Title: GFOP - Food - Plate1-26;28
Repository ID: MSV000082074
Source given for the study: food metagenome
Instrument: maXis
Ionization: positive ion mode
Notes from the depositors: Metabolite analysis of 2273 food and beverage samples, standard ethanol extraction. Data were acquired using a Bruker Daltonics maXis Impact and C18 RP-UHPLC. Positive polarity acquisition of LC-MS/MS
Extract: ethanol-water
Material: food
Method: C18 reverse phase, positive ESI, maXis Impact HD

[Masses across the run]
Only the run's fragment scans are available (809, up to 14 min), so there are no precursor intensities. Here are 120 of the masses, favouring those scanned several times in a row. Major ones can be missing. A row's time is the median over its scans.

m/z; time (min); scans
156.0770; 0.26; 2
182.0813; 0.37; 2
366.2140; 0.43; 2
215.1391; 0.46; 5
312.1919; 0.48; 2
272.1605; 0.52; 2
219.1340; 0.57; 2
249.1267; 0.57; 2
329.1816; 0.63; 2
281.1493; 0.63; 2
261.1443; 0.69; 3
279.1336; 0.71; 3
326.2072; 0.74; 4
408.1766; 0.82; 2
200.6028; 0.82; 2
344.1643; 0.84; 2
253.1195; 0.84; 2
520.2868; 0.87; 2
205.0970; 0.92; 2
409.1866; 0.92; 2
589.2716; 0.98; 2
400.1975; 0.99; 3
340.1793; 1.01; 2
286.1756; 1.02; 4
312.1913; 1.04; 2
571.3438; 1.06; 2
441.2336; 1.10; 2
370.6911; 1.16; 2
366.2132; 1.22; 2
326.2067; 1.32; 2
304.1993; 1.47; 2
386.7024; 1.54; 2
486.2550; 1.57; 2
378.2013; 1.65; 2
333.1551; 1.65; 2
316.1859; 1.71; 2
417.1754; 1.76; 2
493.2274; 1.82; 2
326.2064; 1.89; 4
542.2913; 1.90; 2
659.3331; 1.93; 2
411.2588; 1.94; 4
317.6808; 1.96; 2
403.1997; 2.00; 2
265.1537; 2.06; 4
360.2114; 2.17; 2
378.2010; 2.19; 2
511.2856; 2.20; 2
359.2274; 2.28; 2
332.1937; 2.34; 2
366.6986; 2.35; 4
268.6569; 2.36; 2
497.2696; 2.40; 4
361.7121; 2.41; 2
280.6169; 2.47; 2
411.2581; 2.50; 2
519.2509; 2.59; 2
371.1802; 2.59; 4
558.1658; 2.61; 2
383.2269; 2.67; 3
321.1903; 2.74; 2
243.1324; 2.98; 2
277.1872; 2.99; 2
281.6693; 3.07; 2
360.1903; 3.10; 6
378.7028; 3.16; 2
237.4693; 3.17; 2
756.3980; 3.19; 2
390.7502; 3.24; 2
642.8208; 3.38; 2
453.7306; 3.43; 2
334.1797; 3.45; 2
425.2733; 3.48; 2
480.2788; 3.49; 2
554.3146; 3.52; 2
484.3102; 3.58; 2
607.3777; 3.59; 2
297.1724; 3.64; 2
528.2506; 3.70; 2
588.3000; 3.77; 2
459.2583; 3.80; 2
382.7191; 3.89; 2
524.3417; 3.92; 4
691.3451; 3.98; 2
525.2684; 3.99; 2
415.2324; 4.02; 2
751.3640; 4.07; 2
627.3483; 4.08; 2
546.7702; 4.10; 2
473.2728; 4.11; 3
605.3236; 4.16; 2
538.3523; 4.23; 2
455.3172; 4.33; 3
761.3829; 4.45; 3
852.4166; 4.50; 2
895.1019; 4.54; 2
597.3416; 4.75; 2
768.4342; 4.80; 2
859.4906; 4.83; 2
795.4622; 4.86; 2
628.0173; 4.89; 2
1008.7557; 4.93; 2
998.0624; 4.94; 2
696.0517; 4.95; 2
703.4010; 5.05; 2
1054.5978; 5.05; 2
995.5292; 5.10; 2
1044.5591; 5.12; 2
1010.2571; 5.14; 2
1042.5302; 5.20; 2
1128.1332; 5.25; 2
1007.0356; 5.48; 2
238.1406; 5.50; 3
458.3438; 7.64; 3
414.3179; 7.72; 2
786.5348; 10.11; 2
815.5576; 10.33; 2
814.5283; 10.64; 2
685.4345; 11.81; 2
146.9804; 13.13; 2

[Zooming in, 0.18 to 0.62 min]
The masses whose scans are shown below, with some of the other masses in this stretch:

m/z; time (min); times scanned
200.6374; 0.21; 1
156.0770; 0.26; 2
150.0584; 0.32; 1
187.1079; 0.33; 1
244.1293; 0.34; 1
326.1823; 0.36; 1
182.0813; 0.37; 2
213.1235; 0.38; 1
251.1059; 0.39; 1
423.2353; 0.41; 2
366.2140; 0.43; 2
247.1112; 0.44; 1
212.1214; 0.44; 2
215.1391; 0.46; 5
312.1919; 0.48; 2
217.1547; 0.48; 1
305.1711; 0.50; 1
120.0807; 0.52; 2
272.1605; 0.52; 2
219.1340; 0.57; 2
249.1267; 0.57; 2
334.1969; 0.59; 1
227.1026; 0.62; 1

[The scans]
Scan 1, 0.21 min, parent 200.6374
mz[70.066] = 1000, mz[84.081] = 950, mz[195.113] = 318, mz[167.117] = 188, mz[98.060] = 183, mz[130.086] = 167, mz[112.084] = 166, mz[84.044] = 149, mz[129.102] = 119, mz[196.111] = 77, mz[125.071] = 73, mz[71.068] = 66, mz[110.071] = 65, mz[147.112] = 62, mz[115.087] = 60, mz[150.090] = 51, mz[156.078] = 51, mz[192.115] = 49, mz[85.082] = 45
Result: No confident match or formula.

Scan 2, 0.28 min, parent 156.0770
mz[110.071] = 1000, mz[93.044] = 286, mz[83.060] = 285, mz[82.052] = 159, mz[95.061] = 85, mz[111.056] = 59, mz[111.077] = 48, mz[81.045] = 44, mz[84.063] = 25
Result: Level 2: histidine | C6H9N3O2 | [M+H]+ | NC(Cc1cnc[nH]1)C(=O)O. Compound class: Organic acids and derivatives > Carboxylic acids and derivatives.
Annotated peaks: m/z 111.056 C5H7N2O+ loss of CH3NO; m/z 110.071 C5H8N3+ histidine immonium; m/z 95.061 C5H7N2+ loss of CH3NO2; m/z 93.044 C5H5N2+ loss of CH5NO2; m/z 83.060 C4H7N2+ loss of C2H3NO2; m/z 81.045 C4H5N2+ loss of C2H5NO2

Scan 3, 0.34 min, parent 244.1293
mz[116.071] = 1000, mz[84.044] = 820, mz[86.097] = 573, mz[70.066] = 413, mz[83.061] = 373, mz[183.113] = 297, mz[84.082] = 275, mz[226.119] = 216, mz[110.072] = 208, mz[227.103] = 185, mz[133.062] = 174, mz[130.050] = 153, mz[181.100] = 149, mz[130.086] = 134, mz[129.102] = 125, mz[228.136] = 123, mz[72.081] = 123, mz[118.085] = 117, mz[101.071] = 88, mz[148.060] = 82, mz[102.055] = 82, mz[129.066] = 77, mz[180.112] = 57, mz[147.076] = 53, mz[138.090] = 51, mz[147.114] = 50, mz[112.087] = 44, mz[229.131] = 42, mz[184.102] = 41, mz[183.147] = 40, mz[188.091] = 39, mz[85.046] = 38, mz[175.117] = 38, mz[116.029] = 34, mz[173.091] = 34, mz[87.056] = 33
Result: Tentatively glutaminylproline, NC(=O)CCC(N)C(=O)N1CCCC1C(=O)O or a related isomer (C10H17N3O4, [M+H]+).
Annotated peaks: m/z 227.103 C10H15N2O4+ loss of NH3; m/z 226.119 C10H16N3O3+ loss of H2O; m/z 183.113 C9H15N2O2+ loss of CH3NO2; m/z 180.112 C9H14N3O+ loss of CH2O2 + H2O; m/z 148.060 C5H10NO4+ loss of C5H8N2; m/z 147.076 C5H11N2O3+ loss of C5H7NO; m/z 133.062 C4H9N2O3+ loss of C6H9NO; m/z 130.086 C6H12NO2+ loss of C4H6N2O2; m/z 130.050 C5H8NO3+ loss of C5H10N2O; m/z 129.102 C6H13N2O+ loss of C4H5NO3; m/z 129.066 C5H9N2O2+ loss of C5H9NO2; m/z 118.085 C5H12NO2+ loss of C5H6N2O2; m/z 116.071 C5H10NO2+ loss of C5H8N2O2; m/z 112.087 C5H10N3+ loss of C5H8O4; m/z 110.072 C5H8N3+ loss of C5H10O4; m/z 102.055 C4H8NO2+ loss of C6H10N2O2; m/z 101.071 C4H9N2O+ loss of C6H9NO3; m/z 86.097 C5H12N+ loss of C5H6N2O4; m/z 84.082 C5H10N+ loss of C5H8N2O4; m/z 84.044 C4H6NO+ loss of C6H12N2O3; m/z 83.061 C4H7N2+ loss of C6H11NO4; m/z 72.081 C4H10N+ loss of C6H8N2O4; m/z 70.066 C4H8N+ loss of C6H10N2O4

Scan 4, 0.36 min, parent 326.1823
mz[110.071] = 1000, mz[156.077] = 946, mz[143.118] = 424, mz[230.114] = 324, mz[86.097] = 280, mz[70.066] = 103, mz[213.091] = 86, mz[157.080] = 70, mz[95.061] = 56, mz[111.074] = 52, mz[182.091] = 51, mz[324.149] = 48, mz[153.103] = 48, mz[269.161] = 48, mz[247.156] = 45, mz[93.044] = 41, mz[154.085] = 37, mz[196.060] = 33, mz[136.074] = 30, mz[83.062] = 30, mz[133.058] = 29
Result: Tentatively CCC(C)C(NC(=O)CN)C(=O)NC(Cc1cnc[nH]1)C(=O)O or a related isomer (C14H23N5O4, [M+H]+). Likely class: Polypeptides.
Annotated peaks: m/z 269.161 C12H21N4O3+ loss of C2H3NO; m/z 247.156 C13H19N4O+ loss of CH5NO3; m/z 230.114 C9H16N3O4+ loss of C5H8N2; m/z 182.091 C8H12N3O2+ loss of C6H12N2O2; m/z 156.077 C6H10N3O2+ loss of C8H14N2O2; m/z 153.103 C8H13N2O+ loss of C6H11N3O3; m/z 143.118 C7H15N2O+ loss of C7H9N3O3; m/z 110.071 C5H8N3+; m/z 95.061 C5H7N2+; m/z 93.044 C5H5N2+; m/z 86.097 C5H12N+; m/z 70.066 C4H8N+
Ranked candidates for C14H23N5O4 [M+H]+: CCC(C)C(NC(=O)CN)C(=O)NC(Cc1cnc[nH]1)C(=O)O: 38%; CC(C)CC(NC(=O)CN)C(=O)NC(Cc1cnc[nH]1)C(=O)O: 5%; none of these: 57%

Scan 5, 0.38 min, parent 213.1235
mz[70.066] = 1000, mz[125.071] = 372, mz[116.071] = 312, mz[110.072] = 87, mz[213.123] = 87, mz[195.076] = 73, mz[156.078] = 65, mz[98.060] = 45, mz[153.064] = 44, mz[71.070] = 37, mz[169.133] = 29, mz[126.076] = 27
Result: Likely formula C10H16N2O3 ([M+H]+, ion C10H17N2O3+). Likely class: Carboxylic acids and derivatives.
Annotated peaks: m/z 213.123 precursor; m/z 125.071 C6H9N2O+ loss of C4H8O2; m/z 116.071 C5H10NO2+ loss of C5H7NO; m/z 98.060 C5H8NO+ loss of C5H9NO2; m/z 70.066 C4H8N+ loss of C6H9NO3
Ranked candidates for C10H16N2O3 [M+H]+: Pro-Pro, O=C(O)C1CCCN1C(=O)C1CCCN1: 22%; none of these: 78%

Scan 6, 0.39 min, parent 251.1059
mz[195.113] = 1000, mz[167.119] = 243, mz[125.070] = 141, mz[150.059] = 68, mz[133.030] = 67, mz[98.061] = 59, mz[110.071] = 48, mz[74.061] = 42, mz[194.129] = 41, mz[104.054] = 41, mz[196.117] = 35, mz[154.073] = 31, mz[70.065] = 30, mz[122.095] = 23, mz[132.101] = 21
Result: Small ions: 98.061 C5H8NO+.

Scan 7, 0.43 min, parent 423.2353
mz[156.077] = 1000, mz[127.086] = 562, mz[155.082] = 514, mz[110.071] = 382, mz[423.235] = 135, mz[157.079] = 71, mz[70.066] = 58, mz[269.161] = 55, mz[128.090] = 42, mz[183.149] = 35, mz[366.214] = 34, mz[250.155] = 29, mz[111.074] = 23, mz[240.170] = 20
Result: Likely formula C19H30N6O5 ([M+H]+, ion C19H31N6O5+).
Annotated peaks: m/z 423.235 precursor; m/z 269.161 C12H21N4O3+ loss of C7H10N2O2; m/z 156.077 C6H10N3O2+; m/z 155.082 C7H11N2O2+; m/z 127.086 C6H11N2O+; m/z 110.071 C5H8N3+; m/z 70.066 C4H8N+
Ranked candidates for C19H30N6O5 [M+H]+: CC(C)CC(NC(=O)C1CCCN1C(=O)CN)C(=O)NC(Cc1cnc[nH]1)C(=O)O (in silico): 19%; CCC(C)C(NC(=O)C1CCCN1C(=O)CN)C(=O)NC(Cc1cnc[nH]1)C(=O)O (in silico): 3%; none of these: 78%

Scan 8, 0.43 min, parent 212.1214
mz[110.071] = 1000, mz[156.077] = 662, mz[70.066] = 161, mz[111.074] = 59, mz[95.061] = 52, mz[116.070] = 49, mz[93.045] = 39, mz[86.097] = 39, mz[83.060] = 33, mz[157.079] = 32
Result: Small ions: 95.061 C5H7N2+, 70.066 C4H8N+. Often a marker: 70.066 (proline immonium); isomers are possible.

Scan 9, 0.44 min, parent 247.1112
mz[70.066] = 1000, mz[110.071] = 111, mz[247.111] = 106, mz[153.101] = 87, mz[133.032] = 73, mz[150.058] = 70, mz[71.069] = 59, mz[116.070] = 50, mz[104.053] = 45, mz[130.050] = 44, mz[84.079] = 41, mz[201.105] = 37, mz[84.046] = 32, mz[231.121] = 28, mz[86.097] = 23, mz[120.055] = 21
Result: Tentatively Prolyl-Methionine, CSCCC(NC(=O)C1CCCN1)C(=O)O or a related isomer (C10H18N2O3S, [M+H]+). Likely class: Carboxylic acids and derivatives.
Annotated peaks: m/z 247.111 precursor; m/z 153.101 C8H13N2O+ loss of C2H6O2S; m/z 150.058 C5H12NO2S+ loss of C5H7NO; m/z 133.032 C5H9O2S+ loss of C5H10N2O; m/z 130.050 C5H8NO3+ loss of C5H11NS; m/z 116.070 C5H10NO2+ loss of C5H9NOS; m/z 104.053 C4H10NS+ loss of C6H9NO3; m/z 70.066 C4H8N+ loss of C6H11NO3S

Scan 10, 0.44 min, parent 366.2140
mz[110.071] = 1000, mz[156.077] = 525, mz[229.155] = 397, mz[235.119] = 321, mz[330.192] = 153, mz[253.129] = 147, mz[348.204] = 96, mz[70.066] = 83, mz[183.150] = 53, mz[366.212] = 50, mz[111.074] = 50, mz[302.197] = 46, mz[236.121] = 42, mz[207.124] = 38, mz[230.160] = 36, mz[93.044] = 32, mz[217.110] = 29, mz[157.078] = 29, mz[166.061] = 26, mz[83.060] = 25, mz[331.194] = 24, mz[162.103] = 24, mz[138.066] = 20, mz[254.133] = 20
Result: Likely formula C17H27N5O4 ([M+H]+, ion C17H28N5O4+).
Annotated peaks: m/z 366.212 precursor; m/z 348.204 C17H26N5O3+ loss of H2O; m/z 330.192 C17H24N5O2+ loss of 2 H2O; m/z 302.197 C16H24N5O+ loss of CH2O2 + H2O; m/z 253.129 C11H17N4O3+ loss of C6H11NO; m/z 235.119 C11H15N4O2+ loss of C6H13NO2; m/z 229.155 C11H21N2O3+ loss of C6H7N3O; m/z 183.150 C10H19N2O+ loss of C7H9N3O3; m/z 156.077 C6H10N3O2+; m/z 110.071 C5H8N3+; m/z 70.066 C4H8N+
Ranked candidates for C17H27N5O4 [M+H]+: CC(C)CC(N)C(=O)N1CCCC1C(=O)NC(Cc1cnc[nH]1)C(=O)O: 49%; CCC(C)C(N)C(=O)N1CCCC1C(=O)NC(Cc1cnc[nH]1)C(=O)O: 6%; none of these: 45%

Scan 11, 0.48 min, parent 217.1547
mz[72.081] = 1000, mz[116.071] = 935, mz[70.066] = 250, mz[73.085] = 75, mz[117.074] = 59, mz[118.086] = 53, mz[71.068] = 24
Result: Likely formula C10H20N2O3 ([M+H]+, ion C10H21N2O3+). Likely class: Carboxylic acids and derivatives.
Annotated peaks: m/z 118.086 C5H12NO2+ loss of C5H9NO; m/z 116.071 C5H10NO2+ loss of C5H11NO; m/z 72.081 C4H10N+ loss of C6H11NO3; m/z 70.066 C4H8N+ loss of C6H13NO3
Ranked candidates for C10H20N2O3 [M+H]+: Valylvaline, CC(C)C(N)C(=O)NC(C(=O)O)C(C)C: 16%; none of these: 84%

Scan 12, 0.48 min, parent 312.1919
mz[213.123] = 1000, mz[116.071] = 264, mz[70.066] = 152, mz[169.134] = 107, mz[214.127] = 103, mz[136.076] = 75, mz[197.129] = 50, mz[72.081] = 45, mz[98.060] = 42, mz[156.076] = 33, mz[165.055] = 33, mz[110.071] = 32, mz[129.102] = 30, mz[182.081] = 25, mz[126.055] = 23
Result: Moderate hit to Val-pro-pro, CC(C)C(N)C(=O)N1CCCC1C(=O)N1CCCC1C(=O)O; C15H25N3O4 as [M+H]+. The formula is firmer than the structure. (Organic Polymers / Polypeptides).
Annotated peaks: m/z 213.123 C10H17N2O3+ loss of C5H9NO; m/z 197.129 C10H17N2O2+ loss of C5H9NO2; m/z 169.134 C9H17N2O+ loss of C6H9NO3; m/z 116.071 C5H10NO2+ loss of C10H16N2O2; m/z 72.081 C4H10N+; m/z 70.066 C4H8N+

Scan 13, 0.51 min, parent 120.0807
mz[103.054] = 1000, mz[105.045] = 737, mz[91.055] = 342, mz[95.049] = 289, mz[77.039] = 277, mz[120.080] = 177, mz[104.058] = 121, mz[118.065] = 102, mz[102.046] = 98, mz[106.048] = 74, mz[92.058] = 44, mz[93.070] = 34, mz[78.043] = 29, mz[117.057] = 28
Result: The ion is C8H10N+.
Annotated peaks: m/z 103.054 C8H7+ loss of NH3; m/z 91.055 C7H7+ loss of CH3N; m/z 77.039 C6H5+ loss of C2H5N

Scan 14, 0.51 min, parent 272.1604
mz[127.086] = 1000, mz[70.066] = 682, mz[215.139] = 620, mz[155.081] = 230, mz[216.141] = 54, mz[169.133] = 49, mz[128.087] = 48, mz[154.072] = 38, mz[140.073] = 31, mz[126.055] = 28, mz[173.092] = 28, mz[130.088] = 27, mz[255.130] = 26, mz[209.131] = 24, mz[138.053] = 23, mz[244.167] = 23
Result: Tentatively Gly-Pro-Val, CC(C)C(NC(=O)C1CCCN1C(=O)CN)C(=O)O or a related isomer (C12H21N3O4, [M+H]+). Likely class: Polypeptides.
Annotated peaks: m/z 215.139 C10H19N2O3+ loss of C2H3NO; m/z 169.133 C9H17N2O+ loss of C3H5NO3; m/z 155.081 C7H11N2O2+ loss of C5H11NO2; m/z 127.086 C6H11N2O+ loss of C6H11NO3; m/z 70.066 C4H8N+

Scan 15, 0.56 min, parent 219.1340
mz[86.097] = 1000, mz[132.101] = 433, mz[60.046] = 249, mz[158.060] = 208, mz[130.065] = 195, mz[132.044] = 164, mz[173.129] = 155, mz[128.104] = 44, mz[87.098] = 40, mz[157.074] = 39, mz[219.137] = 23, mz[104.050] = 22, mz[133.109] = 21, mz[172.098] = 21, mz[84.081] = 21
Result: Likely formula C9H18N2O4 ([M+H]+, ion C9H19N2O4+). Likely class: Carboxylic acids and derivatives.
Annotated peaks: m/z 173.129 C8H17N2O2+ loss of CH2O2; m/z 132.101 C6H14NO2+ loss of C3H5NO2; m/z 130.065 C9H8N+; m/z 86.097 C5H12N+ loss of C4H7NO4

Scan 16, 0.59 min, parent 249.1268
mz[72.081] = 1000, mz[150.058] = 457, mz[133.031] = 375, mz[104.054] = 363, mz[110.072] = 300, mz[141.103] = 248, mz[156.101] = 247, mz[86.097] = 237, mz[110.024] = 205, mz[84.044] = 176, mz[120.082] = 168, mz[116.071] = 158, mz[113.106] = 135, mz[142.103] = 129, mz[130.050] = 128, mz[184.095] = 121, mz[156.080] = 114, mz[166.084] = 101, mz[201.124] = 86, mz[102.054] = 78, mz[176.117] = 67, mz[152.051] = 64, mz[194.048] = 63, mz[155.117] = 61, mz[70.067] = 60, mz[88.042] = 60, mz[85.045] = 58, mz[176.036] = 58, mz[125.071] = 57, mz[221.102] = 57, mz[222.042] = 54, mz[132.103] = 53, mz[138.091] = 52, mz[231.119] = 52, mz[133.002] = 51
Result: Likely formula C10H20N2O3S ([M+H]+, ion C10H21N2O3S+). Likely class: Carboxylic acids and derivatives.
Annotated peaks: m/z 176.036 C6H10NO3S+ loss of C4H11N; m/z 156.101 C8H14NO2+ loss of C2H7NOS; m/z 155.117 C8H15N2O+ loss of C2H6O2S; m/z 150.058 C5H12NO2S+ loss of C5H9NO; m/z 138.091 C8H12NO+; m/z 133.031 C5H9O2S+ loss of C5H12N2O; m/z 132.103 C6H14NO2+ loss of C4H7NOS; m/z 130.050 C5H8NO3+ loss of C5H13NS; m/z 125.071 C6H9N2O+; m/z 116.071 C5H10NO2+ loss of C5H11NOS; m/z 113.106 C6H13N2+ loss of C4H8O3S; m/z 110.024 C5H4NO2+; m/z 102.054 C4H8NO2+ loss of C6H13NOS; m/z 86.097 C5H12N+ loss of C5H9NO3S; m/z 84.044 C4H6NO+ loss of C6H15NO2S; m/z 72.081 C4H10N+ loss of C6H11NO3S

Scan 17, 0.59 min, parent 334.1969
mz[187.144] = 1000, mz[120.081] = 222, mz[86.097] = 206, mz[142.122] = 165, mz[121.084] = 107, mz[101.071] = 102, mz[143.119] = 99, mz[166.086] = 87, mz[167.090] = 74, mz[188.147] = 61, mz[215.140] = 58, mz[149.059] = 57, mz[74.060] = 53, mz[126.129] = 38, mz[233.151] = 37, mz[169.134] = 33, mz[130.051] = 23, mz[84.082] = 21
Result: Likely formula C14H27N3O6 ([M+H]+, ion C14H28N3O6+). Likely class: Polypeptides. A better scan would help confirm this.
Annotated peaks: m/z 215.140 C10H19N2O3+ loss of C4H9NO3; m/z 187.144 C9H19N2O2+ loss of C5H9NO4; m/z 167.090 C6H15O5+ loss of C8H13N3O; m/z 166.086 C9H12NO2+; m/z 149.059 C9H9O2+; m/z 143.119 C7H15N2O+ loss of C7H13NO5; m/z 142.122 C8H16NO+ loss of C6H12N2O5; m/z 101.071 C4H9N2O+; m/z 86.097 C5H12N+; m/z 74.060 C3H8NO+
Ranked candidates for C14H27N3O6 [M+H]+: Thr-Leu-Thr, CC(C)CC(NC(=O)C(N)C(C)O)C(=O)NC(C(=O)O)C(C)O: 16%; Thr-Ile-Thr, CCC(C)C(NC(=O)C(N)C(C)O)C(=O)NC(C(=O)O)C(C)O: 9%; none of these: 75%

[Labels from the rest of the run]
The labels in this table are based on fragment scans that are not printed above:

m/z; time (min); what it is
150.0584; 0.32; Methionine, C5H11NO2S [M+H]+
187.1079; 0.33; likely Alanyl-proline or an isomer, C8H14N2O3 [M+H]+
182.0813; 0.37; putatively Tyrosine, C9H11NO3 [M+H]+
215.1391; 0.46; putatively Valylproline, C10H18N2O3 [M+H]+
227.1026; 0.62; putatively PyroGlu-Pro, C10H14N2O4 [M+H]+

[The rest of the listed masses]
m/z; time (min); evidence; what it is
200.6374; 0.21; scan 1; no label
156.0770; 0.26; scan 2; putatively histidine, C6H9N3O2 [M+H]+
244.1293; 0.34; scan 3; tentatively glutaminylproline or an isomer, C10H17N3O4 [M+H]+
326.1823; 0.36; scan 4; tentatively CCC(C)C(NC(=O)CN)C(=O)NC(Cc1cnc[nH]1)C(=O)O or an isomer, C14H23N5O4 [M+H]+
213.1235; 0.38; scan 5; probably C10H16N2O3 [M+H]+
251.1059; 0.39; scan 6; no label
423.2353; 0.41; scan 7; probably C19H30N6O5 [M+H]+
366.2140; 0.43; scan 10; probably C17H27N5O4 [M+H]+
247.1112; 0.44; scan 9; tentatively Prolyl-Methionine or an isomer, C10H18N2O3S [M+H]+
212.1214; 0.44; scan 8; no label
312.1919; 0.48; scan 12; tentatively Val-pro-pro or an isomer, C15H25N3O4 [M+H]+
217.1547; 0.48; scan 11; probably C10H20N2O3 [M+H]+
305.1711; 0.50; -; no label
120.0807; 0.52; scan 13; C8H10N+
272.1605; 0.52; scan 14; tentatively Gly-Pro-Val or an isomer, C12H21N3O4 [M+H]+
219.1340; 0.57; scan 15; probably C9H18N2O4 [M+H]+
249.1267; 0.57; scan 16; probably C10H20N2O3S [M+H]+
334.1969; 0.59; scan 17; probably C14H27N3O6 [M+H]+